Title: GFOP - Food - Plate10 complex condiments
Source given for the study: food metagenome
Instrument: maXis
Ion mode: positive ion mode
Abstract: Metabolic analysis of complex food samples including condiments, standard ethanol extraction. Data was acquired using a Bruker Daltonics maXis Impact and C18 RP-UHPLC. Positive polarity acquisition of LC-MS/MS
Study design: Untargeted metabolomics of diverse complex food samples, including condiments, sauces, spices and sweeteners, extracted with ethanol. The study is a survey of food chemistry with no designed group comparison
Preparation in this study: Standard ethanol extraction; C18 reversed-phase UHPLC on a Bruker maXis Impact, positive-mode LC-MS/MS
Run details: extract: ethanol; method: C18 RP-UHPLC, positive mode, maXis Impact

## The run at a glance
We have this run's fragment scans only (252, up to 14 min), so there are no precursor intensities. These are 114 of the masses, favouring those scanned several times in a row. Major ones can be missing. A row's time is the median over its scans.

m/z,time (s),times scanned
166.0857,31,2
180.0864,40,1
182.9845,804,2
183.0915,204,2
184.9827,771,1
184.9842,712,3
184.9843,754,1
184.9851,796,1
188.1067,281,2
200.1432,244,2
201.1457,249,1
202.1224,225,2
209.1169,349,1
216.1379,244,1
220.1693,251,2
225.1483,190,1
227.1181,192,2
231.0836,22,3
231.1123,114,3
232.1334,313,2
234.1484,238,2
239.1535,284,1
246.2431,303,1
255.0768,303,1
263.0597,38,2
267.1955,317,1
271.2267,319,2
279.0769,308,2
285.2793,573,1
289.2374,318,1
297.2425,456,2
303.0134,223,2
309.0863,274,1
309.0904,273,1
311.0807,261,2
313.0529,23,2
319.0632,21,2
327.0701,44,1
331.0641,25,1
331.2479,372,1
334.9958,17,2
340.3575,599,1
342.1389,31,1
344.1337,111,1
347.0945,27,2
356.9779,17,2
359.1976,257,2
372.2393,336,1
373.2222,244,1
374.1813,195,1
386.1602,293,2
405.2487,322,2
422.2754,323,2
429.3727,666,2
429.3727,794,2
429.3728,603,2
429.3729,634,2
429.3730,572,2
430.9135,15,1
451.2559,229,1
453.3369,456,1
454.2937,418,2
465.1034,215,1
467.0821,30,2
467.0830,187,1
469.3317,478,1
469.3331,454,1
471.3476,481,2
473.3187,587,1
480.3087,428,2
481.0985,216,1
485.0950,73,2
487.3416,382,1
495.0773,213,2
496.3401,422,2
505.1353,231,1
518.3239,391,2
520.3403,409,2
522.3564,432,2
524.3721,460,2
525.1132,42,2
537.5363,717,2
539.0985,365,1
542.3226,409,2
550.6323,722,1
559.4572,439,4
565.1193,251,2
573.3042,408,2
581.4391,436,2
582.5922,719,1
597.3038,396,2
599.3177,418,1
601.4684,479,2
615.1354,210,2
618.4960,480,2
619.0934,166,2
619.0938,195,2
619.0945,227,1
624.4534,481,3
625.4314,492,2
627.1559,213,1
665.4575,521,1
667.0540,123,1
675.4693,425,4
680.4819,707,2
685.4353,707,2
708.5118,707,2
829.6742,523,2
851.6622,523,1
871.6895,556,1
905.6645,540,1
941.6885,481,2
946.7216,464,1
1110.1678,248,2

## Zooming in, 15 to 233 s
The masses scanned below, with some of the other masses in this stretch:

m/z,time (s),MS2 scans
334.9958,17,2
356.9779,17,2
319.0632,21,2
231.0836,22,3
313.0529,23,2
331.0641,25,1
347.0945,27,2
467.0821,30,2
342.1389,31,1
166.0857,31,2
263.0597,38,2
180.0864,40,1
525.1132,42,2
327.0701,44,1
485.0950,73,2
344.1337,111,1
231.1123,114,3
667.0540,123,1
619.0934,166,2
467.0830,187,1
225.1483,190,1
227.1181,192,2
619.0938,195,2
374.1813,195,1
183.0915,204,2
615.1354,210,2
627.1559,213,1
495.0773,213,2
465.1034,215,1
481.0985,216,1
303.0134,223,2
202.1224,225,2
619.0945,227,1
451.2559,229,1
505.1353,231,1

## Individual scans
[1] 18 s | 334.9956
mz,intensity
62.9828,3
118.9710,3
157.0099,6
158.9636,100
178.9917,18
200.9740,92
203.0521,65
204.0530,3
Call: Reads as inorganic or metal-containing ion.

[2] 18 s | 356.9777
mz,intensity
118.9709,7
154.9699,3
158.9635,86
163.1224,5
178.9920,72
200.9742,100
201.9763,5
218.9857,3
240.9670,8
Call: Reads as inorganic or metal-containing ion.

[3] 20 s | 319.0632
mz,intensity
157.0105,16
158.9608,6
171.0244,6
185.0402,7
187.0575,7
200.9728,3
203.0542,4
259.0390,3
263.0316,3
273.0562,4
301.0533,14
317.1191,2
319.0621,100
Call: Tentative composition C10H16NaO10+.
Fragment ions: m/z 319.0621 precursor; m/z 301.0533 C10H14NaO9+ loss of H2O; m/z 273.0562 C9H14NaO8+ loss of CH2O2; m/z 203.0542 C8H11O6+; m/z 187.0575 C6H12NaO5+; m/z 157.0105 C4H6NaO5+
Candidates for C10H16O10 [M+Na]+, with the chance of each: Malic acid-1-O-glucopyranoside, O=C(O)CC(OC1OC(CO)C(O)C(O)C1O)C(=O)O 0.08; O=C(O)CC(O)C(=O)OCC1OC(O)C(O)C(O)C1O 0.03; not listed 0.89

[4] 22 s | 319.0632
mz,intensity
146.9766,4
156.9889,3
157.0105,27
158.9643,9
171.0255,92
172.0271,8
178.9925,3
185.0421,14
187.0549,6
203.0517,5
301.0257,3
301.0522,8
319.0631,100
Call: Composition C10H16NaO10+; not identified further.
Fragment ions: m/z 319.0631 precursor; m/z 301.0522 C10H14NaO9+ loss of H2O; m/z 203.0517 C6H12NaO6+; m/z 185.0421 C6H10NaO5+; m/z 171.0255 C5H8NaO5+; m/z 157.0105 C4H6NaO5+

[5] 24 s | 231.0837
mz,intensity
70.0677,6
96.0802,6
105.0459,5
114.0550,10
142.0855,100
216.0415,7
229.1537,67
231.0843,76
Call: By mass alone: 114.0550 C5H8NO2+, 96.0802 C6H10N+.

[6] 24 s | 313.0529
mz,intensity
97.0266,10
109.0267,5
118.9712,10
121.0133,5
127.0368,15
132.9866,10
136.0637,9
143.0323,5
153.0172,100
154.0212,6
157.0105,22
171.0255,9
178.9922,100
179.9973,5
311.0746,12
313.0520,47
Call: Tentative formulas, best first: C12H14ClN4O2S+, score 0.10.

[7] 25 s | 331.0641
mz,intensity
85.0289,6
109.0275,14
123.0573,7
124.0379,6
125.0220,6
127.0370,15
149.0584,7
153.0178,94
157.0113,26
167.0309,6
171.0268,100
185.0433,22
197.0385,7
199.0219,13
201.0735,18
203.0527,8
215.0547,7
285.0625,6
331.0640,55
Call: Neutral losses: C5H8O4 to 199.0219. By mass alone: 85.0289 C4H5O2+.

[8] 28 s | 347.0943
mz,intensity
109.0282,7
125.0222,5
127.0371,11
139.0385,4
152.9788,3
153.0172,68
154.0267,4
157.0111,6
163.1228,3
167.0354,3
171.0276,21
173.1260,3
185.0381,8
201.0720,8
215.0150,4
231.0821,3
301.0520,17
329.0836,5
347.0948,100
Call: Tentative composition C12H20NaO10+.
Fragment ions: m/z 347.0948 precursor; m/z 329.0836 C12H18NaO9+ loss of H2O; m/z 301.0520 C10H14NaO9+ loss of C2H6O; m/z 231.0821 C8H16NaO6+; m/z 215.0150 C6H8NaO7+; m/z 201.0720 C7H14NaO5+; m/z 171.0276 C7H7O5+; m/z 157.0111 C4H6NaO5+; m/z 153.0172 C7H5O4+; m/z 152.9788 C4H2NaO5+; m/z 139.0385 C7H7O3+; m/z 127.0371 C4H8NaO3+; m/z 125.0222 C6H5O3+; m/z 109.0282 C6H5O2+

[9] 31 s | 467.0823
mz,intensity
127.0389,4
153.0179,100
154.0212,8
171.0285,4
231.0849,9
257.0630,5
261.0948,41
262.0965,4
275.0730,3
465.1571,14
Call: Tentatively O=C(OCC1OC(OC(=O)c2cc(O)c(O)c(O)c2)C(O)C(O)C1O)c1cc(O)c(O)c(O)c1 or a related isomer (C20H20O14, [M+H-H2O]+).
Fragment ions: m/z 153.0179 C7H5O4+
Candidates for C20H20O14 [M+H-H2O]+, with the chance of each: O=C(OCC1OC(OC(=O)c2cc(O)c(O)c(O)c2)C(O)C(O)C1O)c1cc(O)c(O)c(O)c1 0.27; O=C(OCC1OC(O)C(O)C(OC(=O)c2cc(O)c(O)c(O)c2)C1O)c1cc(O)c(O)c(O)c1 0.04; not listed 0.69

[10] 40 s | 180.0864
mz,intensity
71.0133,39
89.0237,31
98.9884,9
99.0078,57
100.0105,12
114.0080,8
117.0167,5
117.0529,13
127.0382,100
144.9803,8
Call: Likely formula C6H10O5 ([M+NH4]+, ion C6H14NO5+).
Fragment ions: m/z 127.0382 C6H7O3+ loss of 2 H2O + NH3; m/z 99.0078 C4H3O3+; m/z 89.0237 C3H5O3+ loss of C3H9NO2; m/z 71.0133 C3H3O2+
Candidates for C6H10O5 [M+NH4]+, with the chance of each: 4-ethoxy-3-hydroxy-4-oxobutanoic acid, CCOC(=O)C(O)CC(=O)O 0.10; 4-ethoxy-2-hydroxy-4-oxobutanoic acid, CCOC(=O)CC(O)C(=O)O 0.07; ethyl (2S,3R)-2,3-dihydroxy-4-oxobutanoate, CCOC(=O)C(O)C(O)C=O 0.04; not listed 0.79

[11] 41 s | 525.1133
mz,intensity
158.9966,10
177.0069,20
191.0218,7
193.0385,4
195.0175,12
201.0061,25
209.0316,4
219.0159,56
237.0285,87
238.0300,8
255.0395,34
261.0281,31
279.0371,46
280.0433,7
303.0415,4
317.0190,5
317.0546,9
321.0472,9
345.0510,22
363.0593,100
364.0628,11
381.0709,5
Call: Neutral losses: C6H10O5 to 363.0593, C12H20O10 to 201.0061.

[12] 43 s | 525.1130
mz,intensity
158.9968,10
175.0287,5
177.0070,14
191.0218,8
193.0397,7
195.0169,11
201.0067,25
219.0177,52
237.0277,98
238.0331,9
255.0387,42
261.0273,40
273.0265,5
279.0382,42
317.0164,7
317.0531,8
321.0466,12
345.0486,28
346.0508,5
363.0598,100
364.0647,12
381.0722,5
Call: Neutral losses: C6H10O5 to 363.0598, C6H12O6 to 345.0486, C12H20O10 to 201.0067.

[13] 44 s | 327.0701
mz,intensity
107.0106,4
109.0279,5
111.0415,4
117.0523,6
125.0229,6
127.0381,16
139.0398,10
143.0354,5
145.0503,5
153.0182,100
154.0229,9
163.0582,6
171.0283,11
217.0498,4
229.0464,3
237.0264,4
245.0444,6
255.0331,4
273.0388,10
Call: Likely formula C14H14O9 ([M+H]+, ion C14H15O9+).
Fragment ions: m/z 273.0388 C14H9O6+ loss of 3 H2O; m/z 245.0444 C13H9O5+; m/z 217.0498 C12H9O4+; m/z 171.0283 C7H7O5+; m/z 153.0182 C7H5O4+; m/z 127.0381 C6H7O3+; m/z 125.0229 C6H5O3+; m/z 109.0279 C6H5O2+

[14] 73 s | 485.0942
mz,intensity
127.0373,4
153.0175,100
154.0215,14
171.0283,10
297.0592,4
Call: [M+H]+, C20H20O14, c1c(C(=O)OCC2OC(OC(=O)c3cc(O)c(O)c(O)c3)C(O)C(O)C2O)cc(O)c(O)c1O, [3,4,5-trihydroxy-6-(3,4,5-trihydroxybenzoyl)oxyoxan-2-yl]methyl 3,4,5-trihydroxybenzoate [level 2] No standard was run, so an isomer is possible.
Fragment ions: m/z 297.0592 C13H13O8+; m/z 171.0283 C7H7O5+; m/z 153.0175 C7H5O4+

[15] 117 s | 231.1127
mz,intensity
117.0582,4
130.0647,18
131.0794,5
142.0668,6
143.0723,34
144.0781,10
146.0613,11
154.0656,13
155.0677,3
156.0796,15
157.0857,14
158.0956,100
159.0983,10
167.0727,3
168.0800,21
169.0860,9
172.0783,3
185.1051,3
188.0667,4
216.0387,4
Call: [M+H]+ of Tetrahydroharman-3-carboxylic acid (C13H14N2O2); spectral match. CC1NC(C(=O)O)Cc2c1[nH]c1ccccc21 A positional isomer or stereoisomer could give the same spectrum.
Fragment ions: m/z 168.0800 C12H10N+ loss of CH5NO2; m/z 158.0956 C11H12N+ loss of C2H3NO2; m/z 156.0796 C11H10N+ loss of C2H5NO2; m/z 154.0656 C11H8N+ loss of C2H7NO2; m/z 143.0723 C10H9N+•; m/z 130.0647 C9H8N+ indolylmethyl (quinolinium)

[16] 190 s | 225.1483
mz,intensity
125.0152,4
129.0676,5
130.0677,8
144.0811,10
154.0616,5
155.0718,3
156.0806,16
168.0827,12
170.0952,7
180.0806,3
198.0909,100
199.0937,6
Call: Tentative composition C13H21O3+. This ion alone may not settle the call. Some main peaks are unassigned, so the spectrum may be mixed.

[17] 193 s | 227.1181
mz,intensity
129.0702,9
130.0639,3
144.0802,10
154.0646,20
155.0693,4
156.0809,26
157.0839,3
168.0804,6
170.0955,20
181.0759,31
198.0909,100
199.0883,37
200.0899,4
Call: Composition C14H15N2O+; not identified further.
Fragment ions: m/z 198.0909 C13H12NO+ loss of CH3N; m/z 181.0759 C12H9N2+ loss of C2H6O; m/z 170.0955 C12H12N+ loss of C2H3NO; m/z 168.0804 C12H10N+ loss of C2H5NO; m/z 156.0809 C11H10N+ loss of C3H5NO; m/z 154.0646 C11H8N+ loss of C3H7NO; m/z 144.0802 C10H10N+ loss of C4H5NO; m/z 129.0702 C10H9+ loss of C4H6N2O

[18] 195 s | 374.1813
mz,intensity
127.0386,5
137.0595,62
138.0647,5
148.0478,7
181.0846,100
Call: Tentative composition C18H24N5O4+.
Fragment ions: m/z 181.0846 C10H13O3+; m/z 137.0595 C8H9O2+; m/z 127.0386 C6H7O3+
Candidates for C18H23N5O4 [M+H]+, with the chance of each: COc1cc(COc2cncc(NC3=NCCCN3)n2)cc(OC)c1OC 0.11; COc1cc(COc2cnc(NC3=NCC(C)N3)cn2)cc(OC)c1OC 0.04; not listed 0.85

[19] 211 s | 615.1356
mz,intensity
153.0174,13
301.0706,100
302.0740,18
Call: Composition C29H27O15+; not identified further.
Fragment ions: m/z 301.0706 C16H13O6+; m/z 153.0174 C7H5O4+

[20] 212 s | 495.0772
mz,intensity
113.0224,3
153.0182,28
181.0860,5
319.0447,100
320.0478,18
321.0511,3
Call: Tentatively Myricetin 3-glucuronide, O=C(O)C1OC(Oc2c(-c3cc(O)c(O)c(O)c3)oc3cc(O)cc(O)c3c2=O)C(O)C(O)C1O or a related isomer (C21H18O14, [M+H]+).
Fragment ions: m/z 319.0447 C15H11O8+; m/z 181.0860 C10H13O3+; m/z 153.0182 C7H5O4+

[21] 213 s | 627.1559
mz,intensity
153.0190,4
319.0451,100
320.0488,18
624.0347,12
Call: Composition C27H31O17+; not identified further.
Fragment ions: m/z 319.0451 C15H11O8+

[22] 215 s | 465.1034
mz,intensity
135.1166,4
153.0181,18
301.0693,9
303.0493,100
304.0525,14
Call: Composition C21H21O12+; not identified further.
Fragment ions: m/z 303.0493 C15H11O7+; m/z 301.0693 C16H13O6+; m/z 153.0181 C7H5O4+; m/z 135.1166 C10H15+

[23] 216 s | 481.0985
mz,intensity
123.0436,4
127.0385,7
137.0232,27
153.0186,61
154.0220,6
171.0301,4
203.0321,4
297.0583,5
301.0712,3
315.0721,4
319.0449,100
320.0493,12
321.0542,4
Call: Tentatively Myricetin-3-O-galactoside, O=c1c(OC2OC(CO)C(O)C(O)C2O)c(-c2cc(O)c(O)c(O)c2)oc2cc(O)cc(O)c12 or a related isomer (C21H20O13, [M+H]+).
Fragment ions: m/z 319.0449 C15H11O8+; m/z 297.0583 C13H13O8+; m/z 153.0186 C7H5O4+; m/z 137.0232 C7H5O3+; m/z 127.0385 C6H7O3+
Candidates for C21H20O13 [M+H]+, with the chance of each: Myricetin-3-O-galactoside, O=c1c(OC2OC(CO)C(O)C(O)C2O)c(-c2cc(O)c(O)c(O)c2)oc2cc(O)cc(O)c12 0.14; myricetin 7-O-glucopyranoside, O=c1c(O)c(-c2cc(O)c(O)c(O)c2)oc2cc(OC3OC(CO)C(O)C(O)C3O)cc(O)c12 0.06; not listed 0.80

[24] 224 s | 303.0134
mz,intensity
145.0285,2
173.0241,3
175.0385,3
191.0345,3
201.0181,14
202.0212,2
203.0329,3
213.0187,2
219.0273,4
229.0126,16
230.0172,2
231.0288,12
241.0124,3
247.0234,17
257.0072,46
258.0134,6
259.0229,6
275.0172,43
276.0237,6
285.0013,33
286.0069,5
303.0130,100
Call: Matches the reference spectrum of Ellagic acid. Formula C14H6O8, ion [M+H]+, structure c1(=O)oc2c(O)c(O)cc3c(=O)oc4c(O)c(O)cc1c4c23. Isomers are not excluded.
Fragment ions: m/z 303.0130 precursor; m/z 275.0172 C13H7O7+ loss of CO; m/z 259.0229 C13H7O6+ loss of CO2; m/z 247.0234 C12H7O6+ loss of C2O2; m/z 231.0288 C12H7O5+ loss of C2O3; m/z 219.0273 C11H7O5+ loss of C3O3; m/z 203.0329 C11H7O4+ loss of C3O4

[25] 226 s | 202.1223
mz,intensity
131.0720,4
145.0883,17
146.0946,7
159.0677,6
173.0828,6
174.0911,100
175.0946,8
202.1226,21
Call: Tentatively 6-ethoxy-2,4-dimethylquinoline, CCOc1ccc2nc(C)cc(C)c2c1 (C13H15NO, [M+H]+).
Fragment ions: m/z 202.1226 precursor; m/z 174.0911 C11H12NO+ loss of C2H4; m/z 145.0883 C10H11N+•
Candidates for C13H15NO [M+H]+, with the chance of each: 6-ethoxy-2,4-dimethylquinoline, CCOc1ccc2nc(C)cc(C)c2c1 0.53; not listed 0.47

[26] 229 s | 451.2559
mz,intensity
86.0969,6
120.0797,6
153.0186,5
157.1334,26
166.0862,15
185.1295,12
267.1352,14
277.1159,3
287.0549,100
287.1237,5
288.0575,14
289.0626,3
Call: By mass alone: 157.1334 C8H17N2O+, 120.0797 C8H10N+, 86.0969 C5H12N+.

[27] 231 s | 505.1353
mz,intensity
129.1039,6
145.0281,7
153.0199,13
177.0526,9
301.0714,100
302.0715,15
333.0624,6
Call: Tentative composition C24H25O12+.
Fragment ions: m/z 301.0714 C16H13O6+; m/z 145.0281 C9H5O2+
Candidates for C24H24O12 [M+H]+, with the chance of each: COc1ccc(-c2oc3cc(OC4OC(COC(C)=O)C(O)C(O)C4O)cc(O)c3c(=O)c2O)cc1 0.22; Rhamnocitrin 3-(6''-acetylglucoside), COc1cc(O)c2c(=O)c(OC3OC(COC(C)=O)C(O)C(O)C3O)c(-c3ccc(O)cc3)oc2c1 0.07; COc1cc(OC2OC(COC(C)=O)C(O)C(O)C2O)c2c(-c3ccc(O)c(O)c3)cc(=O)oc2c1 0.03; not listed 0.68

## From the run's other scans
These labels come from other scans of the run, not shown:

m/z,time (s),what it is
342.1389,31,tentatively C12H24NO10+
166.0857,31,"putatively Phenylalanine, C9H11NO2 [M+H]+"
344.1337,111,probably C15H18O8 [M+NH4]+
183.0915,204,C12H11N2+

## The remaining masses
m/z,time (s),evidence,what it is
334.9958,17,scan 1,probably an inorganic or metal-containing ion
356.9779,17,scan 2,probably an inorganic or metal-containing ion
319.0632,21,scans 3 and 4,tentatively C10H16NaO10+
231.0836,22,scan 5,unknown
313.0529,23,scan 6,unknown
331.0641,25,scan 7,unknown
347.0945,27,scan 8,tentatively C12H20NaO10+
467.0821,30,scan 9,"tentatively O=C(OCC1OC(OC(=O)c2cc(O)c(O)c(O)c2)C(O)C(O)C1O)c1cc(O)c(O)c(O)c1 or an isomer, C20H20O14 [M+H-H2O]+"
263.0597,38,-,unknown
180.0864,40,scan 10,probably C6H10O5 [M+NH4]+
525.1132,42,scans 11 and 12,unknown
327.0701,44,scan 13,probably C14H14O9 [M+H]+
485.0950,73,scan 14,"putatively [3,4,5-trihydroxy-6-(3,4,5-trihydroxybenzoyl)oxyoxan-2-yl]methyl 3,4,5-trihydroxybenzoate or an isomer, C20H20O14 [M+H]+"
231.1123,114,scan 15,"putatively Tetrahydroharman-3-carboxylic acid, C13H14N2O2 [M+H]+"
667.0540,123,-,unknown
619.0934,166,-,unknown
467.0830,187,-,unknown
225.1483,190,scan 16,tentatively C13H21O3+ (the spectrum may be mixed)
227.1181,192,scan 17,C14H15N2O+
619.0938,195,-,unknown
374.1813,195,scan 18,tentatively C18H24N5O4+
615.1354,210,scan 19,C29H27O15+
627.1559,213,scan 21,C27H31O17+
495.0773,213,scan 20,"tentatively Myricetin 3-glucuronide or an isomer, C21H18O14 [M+H]+"
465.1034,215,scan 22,C21H21O12+
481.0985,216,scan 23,"tentatively Myricetin-3-O-galactoside or an isomer, C21H20O13 [M+H]+"
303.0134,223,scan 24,"putatively Ellagic acid, C14H6O8 [M+H]+"
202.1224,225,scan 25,"tentatively 6-ethoxy-2,4-dimethylquinoline, C13H15NO [M+H]+"
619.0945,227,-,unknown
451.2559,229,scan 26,unknown
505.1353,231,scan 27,tentatively C24H25O12+